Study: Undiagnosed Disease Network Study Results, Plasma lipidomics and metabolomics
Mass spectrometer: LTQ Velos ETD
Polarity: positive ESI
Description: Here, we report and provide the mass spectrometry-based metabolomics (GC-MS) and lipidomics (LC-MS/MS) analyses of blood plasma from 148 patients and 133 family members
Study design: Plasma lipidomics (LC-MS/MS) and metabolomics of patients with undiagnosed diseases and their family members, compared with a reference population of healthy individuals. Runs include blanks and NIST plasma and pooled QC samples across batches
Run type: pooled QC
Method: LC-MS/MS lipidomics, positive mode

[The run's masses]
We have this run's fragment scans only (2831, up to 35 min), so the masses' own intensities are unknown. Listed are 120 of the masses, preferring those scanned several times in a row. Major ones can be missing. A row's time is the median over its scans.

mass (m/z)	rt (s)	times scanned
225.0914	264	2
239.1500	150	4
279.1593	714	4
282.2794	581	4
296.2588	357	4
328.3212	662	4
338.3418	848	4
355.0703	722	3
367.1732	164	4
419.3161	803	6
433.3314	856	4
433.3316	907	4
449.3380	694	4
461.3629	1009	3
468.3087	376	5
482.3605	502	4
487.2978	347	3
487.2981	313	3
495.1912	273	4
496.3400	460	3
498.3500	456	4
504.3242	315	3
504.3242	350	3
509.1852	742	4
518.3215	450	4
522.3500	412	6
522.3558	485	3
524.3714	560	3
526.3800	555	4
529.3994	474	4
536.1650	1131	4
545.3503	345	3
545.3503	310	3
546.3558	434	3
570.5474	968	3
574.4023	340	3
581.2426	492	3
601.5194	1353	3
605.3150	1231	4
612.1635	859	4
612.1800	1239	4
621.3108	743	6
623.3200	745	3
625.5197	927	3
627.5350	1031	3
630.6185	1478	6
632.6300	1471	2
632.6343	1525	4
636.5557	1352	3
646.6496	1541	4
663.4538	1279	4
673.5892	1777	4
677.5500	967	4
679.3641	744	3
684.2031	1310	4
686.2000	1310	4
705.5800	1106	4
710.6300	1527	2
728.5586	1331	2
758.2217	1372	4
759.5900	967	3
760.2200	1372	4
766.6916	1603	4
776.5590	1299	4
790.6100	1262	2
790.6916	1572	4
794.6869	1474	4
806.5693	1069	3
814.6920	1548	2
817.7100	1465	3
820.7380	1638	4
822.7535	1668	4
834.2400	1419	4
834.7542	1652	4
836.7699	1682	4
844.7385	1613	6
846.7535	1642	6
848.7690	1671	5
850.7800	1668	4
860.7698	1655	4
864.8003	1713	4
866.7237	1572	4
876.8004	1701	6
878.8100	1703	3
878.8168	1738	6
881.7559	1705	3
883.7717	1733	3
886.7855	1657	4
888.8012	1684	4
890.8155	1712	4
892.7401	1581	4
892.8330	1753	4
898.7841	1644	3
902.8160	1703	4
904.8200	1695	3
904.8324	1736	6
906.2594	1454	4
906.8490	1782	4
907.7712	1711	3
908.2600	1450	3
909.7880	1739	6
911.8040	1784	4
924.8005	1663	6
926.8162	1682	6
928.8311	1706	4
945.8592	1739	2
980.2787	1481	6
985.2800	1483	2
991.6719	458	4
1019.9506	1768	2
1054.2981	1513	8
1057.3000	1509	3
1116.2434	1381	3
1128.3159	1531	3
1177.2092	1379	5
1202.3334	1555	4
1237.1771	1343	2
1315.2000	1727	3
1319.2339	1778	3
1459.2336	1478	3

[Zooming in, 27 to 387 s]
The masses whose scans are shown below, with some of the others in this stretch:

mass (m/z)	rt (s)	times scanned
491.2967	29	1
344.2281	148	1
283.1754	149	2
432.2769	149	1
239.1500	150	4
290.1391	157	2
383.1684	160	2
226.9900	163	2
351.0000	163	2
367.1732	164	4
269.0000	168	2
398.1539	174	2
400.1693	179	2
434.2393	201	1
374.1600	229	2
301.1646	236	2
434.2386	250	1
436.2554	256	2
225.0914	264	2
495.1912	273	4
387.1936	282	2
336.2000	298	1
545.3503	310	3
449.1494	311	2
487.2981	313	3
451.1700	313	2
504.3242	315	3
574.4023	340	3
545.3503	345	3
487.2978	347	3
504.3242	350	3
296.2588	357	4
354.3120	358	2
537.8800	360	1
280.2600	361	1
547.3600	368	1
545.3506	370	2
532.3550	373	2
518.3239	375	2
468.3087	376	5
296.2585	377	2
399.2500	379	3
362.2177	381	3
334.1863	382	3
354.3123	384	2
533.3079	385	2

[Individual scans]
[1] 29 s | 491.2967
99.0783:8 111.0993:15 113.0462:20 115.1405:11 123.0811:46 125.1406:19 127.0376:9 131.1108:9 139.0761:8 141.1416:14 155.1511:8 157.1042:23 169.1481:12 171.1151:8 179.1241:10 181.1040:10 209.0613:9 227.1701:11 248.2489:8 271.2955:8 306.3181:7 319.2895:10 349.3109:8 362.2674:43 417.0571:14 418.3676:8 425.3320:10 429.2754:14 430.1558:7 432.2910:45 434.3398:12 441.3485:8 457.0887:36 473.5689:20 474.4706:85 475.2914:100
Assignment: Fragments with one fitting formula: 139.0761 C8H11O2+, 123.0811 C8H11O+. No formula scored well. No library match.

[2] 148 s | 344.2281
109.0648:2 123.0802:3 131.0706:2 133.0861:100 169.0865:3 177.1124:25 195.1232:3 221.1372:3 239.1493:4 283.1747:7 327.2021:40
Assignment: heptaethylene glycol, OCCOCCOCCOCCOCCOCCOCCO; C14H30O8, [M+NH4]+. No standard was run. (p = 0.99). Likely class: Organooxygen compounds.
Candidates for C14H30O8 [M+NH4]+, with the chance of each: heptaethylene glycol, OCCOCCOCCOCCOCCOCCOCCO 0.99 | not listed 0.01
Fragment ions: m/z 327.2021 C14H31O8+ (NH3 lost) | m/z 283.1747 C12H27O7+ (*OCCOCCOCCOCCOCCOCCO) | m/z 239.1493 C10H23O6+ (*OCCOCCOCCOCCOCCO) | m/z 177.1124 C8H17O4+ (*CCOCCOCCOCCO) | m/z 133.0861 C6H13O3+ (*CCOCCOCCO)

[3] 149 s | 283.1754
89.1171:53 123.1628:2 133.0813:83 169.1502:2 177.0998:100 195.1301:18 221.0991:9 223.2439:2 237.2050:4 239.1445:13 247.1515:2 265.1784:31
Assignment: The ion is C12H27O7+. This scan alone may not settle the call. Some main peaks are unassigned, so the spectrum may be mixed.

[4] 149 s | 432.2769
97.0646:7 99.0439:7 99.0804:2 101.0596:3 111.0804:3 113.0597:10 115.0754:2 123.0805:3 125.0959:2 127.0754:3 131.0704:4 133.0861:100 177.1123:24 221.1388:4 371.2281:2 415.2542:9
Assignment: Ranked ion formulas (unconfirmed): C22H42NO5S+, score 0.52. Assuming C22H42NO5S+: assigned ions: 113.0597 C6H9O2+, 99.0439 C5H7O2+, 97.0646 C6H9O+. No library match.

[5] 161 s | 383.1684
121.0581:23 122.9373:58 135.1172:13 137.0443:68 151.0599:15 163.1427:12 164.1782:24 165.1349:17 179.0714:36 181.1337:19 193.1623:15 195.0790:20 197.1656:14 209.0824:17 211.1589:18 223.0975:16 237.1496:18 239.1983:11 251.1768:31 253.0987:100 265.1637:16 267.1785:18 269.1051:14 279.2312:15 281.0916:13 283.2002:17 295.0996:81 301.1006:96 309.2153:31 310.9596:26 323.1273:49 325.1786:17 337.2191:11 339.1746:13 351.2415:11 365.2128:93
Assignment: Best ion formula, uncertain: C17H28NaO8+. This scan alone may not settle the call.

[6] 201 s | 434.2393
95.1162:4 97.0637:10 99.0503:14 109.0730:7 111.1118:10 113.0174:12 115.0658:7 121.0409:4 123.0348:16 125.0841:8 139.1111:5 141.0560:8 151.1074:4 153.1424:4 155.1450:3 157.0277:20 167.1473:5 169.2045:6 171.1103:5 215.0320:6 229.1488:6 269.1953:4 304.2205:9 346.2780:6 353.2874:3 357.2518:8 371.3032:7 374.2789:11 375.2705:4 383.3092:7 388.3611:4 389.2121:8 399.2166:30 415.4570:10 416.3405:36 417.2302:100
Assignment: Best ion formula, uncertain: C20H36NO9+. This scan alone may not settle the call. Some main peaks are unassigned, so the spectrum may be mixed.

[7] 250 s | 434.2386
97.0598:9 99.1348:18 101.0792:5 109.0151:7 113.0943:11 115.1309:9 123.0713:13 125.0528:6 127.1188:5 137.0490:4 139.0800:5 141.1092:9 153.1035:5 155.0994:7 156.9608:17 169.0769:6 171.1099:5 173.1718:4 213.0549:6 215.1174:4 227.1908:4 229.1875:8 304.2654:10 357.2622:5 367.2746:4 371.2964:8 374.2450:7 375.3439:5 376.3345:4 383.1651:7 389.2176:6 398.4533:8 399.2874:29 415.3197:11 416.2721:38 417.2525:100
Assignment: Best ion formula, uncertain: C20H36NO9+. This scan alone may not settle the call. Some main peaks are unassigned, so the spectrum may be mixed.

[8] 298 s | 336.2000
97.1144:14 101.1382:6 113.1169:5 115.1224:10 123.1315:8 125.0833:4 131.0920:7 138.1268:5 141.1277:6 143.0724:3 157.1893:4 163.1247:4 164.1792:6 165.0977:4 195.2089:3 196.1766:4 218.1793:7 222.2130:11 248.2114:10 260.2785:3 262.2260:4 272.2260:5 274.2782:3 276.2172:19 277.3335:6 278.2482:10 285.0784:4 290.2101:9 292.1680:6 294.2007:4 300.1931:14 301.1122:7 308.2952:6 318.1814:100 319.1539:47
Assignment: Fragments with one fitting formula: 141.1277 C9H17O+, 115.1224 C6H15N2+. No formula scored well. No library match.

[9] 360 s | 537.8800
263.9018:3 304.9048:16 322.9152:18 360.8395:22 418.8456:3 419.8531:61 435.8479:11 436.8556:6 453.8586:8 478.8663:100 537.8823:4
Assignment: Reads as inorganic or metal-containing ion. (p = 0.80)

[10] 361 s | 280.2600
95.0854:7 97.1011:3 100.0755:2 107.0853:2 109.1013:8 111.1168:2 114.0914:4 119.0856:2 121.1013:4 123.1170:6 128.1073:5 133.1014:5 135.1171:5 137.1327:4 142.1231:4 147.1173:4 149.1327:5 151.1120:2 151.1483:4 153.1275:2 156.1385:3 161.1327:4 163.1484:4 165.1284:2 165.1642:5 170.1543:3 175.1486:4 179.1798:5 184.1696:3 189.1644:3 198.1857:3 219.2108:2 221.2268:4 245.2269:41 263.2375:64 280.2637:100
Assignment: No formula scored well. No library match.

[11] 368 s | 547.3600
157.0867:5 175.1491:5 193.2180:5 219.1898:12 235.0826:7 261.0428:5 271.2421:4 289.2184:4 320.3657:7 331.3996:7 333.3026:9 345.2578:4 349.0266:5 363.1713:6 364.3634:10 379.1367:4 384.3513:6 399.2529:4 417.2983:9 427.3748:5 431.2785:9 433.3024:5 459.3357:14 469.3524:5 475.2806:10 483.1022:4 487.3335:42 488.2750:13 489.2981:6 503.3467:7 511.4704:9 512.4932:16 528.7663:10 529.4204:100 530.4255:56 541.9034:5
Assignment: Best ion formula, uncertain: C30H52NaO7+.

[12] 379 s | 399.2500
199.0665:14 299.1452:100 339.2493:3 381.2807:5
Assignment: The ion is C18H40O7P+. This scan alone may not settle the call. Some main peaks are unassigned, so the spectrum may be mixed.

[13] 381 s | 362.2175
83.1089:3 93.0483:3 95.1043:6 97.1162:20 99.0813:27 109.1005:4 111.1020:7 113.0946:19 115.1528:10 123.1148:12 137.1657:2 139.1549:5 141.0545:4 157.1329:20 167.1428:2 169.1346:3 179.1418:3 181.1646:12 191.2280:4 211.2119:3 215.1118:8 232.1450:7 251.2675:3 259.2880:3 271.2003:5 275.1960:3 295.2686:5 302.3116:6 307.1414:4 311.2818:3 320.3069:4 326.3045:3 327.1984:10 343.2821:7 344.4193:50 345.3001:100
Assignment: The ion is C17H32NO7+. This scan alone may not settle the call.

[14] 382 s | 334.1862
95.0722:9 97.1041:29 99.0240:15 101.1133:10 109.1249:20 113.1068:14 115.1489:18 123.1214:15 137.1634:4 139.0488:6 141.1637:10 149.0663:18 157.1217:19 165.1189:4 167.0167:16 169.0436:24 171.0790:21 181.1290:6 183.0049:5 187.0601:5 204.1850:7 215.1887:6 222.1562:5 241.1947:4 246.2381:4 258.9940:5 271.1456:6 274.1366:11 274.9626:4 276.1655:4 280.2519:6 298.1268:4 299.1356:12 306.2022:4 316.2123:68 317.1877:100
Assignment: The ion is C15H28NO7+. This scan alone may not settle the call.

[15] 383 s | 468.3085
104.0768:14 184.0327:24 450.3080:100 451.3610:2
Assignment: Best ion formula, uncertain: C22H47NO7P+. This scan alone may not settle the call. Some main peaks are unassigned, so the spectrum may be mixed.

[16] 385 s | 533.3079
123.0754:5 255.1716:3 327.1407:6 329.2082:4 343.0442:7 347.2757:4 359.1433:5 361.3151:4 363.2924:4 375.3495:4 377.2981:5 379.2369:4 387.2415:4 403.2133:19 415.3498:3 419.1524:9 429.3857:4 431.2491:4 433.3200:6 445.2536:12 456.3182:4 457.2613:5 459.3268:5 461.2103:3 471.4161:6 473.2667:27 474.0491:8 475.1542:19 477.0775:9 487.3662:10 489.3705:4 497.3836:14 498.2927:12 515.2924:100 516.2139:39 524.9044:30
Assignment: Best ion formula, uncertain: C28H46NaO8+.

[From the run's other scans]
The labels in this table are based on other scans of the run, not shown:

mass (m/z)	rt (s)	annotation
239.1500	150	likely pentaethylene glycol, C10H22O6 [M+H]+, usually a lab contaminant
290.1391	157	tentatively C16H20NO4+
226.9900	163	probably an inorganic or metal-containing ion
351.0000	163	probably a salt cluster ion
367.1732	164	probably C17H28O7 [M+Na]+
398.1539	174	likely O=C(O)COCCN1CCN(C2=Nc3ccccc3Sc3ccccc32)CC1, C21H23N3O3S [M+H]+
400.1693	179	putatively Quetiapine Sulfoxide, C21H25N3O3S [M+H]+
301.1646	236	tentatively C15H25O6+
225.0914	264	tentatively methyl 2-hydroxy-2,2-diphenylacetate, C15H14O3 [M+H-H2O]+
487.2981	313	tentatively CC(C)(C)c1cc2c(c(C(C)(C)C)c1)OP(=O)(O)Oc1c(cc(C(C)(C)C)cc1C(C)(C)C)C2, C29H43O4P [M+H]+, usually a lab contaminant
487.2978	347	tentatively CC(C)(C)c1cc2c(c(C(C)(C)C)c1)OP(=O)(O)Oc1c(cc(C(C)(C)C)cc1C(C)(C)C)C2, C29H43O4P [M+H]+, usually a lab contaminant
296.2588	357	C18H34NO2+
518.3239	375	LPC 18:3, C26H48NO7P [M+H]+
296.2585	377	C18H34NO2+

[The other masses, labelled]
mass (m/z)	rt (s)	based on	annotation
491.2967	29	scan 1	no label
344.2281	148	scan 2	heptaethylene glycol, C14H30O8 [M+NH4]+, usually a lab contaminant
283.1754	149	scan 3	probably C12H27O7+ (the spectrum may be mixed)
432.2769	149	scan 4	no label
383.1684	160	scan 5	tentatively C17H28NaO8+
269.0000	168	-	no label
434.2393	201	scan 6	tentatively C20H36NO9+ (the spectrum may be mixed)
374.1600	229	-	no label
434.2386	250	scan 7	tentatively C20H36NO9+ (the spectrum may be mixed)
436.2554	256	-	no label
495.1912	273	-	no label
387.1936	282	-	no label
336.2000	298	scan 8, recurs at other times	no label (perhaps background, or a peak's tail)
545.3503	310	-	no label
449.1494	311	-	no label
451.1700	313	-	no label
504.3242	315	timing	probably [M+NH4]+ of the molecule that gives 487.2981 (C29H43O4P), usually a lab contaminant
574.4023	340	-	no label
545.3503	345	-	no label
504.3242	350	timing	probably [M+NH4]+ of the molecule that gives 487.2978 (C29H43O4P), usually a lab contaminant
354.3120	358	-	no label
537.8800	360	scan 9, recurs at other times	probably an inorganic or metal-containing ion (perhaps background, or a peak's tail)
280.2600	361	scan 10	no label
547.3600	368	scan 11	tentatively C30H52NaO7+
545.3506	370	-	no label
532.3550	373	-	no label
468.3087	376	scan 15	tentatively C22H47NO7P+ (the spectrum may be mixed)
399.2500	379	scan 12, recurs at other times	probably C18H40O7P+ (the spectrum may be mixed) (perhaps background, or a peak's tail)
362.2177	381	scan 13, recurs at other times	probably C17H32NO7+ (perhaps background, or a peak's tail)
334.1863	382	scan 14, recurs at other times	probably C15H28NO7+ (perhaps background, or a peak's tail)
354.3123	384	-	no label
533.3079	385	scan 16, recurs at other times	tentatively C28H46NaO8+ (perhaps background, or a peak's tail)

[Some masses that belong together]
- At 313 s, 2 masses probably come from one molecule, tentatively CC(C)(C)c1cc2c(c(C(C)(C)C)c1)OP(=O)(O)Oc1c(cc(C(C)(C)C)cc1C(C)(C)C)C2 (C29H43O4P), usually a lab contaminant: 487.2981 [M+H]+ and 504.3242 [M+NH4]+.
- At 347 s, 2 masses probably come from one molecule, tentatively CC(C)(C)c1cc2c(c(C(C)(C)C)c1)OP(=O)(O)Oc1c(cc(C(C)(C)C)cc1C(C)(C)C)C2 (C29H43O4P), usually a lab contaminant: 487.2978 [M+H]+ and 504.3242 [M+NH4]+.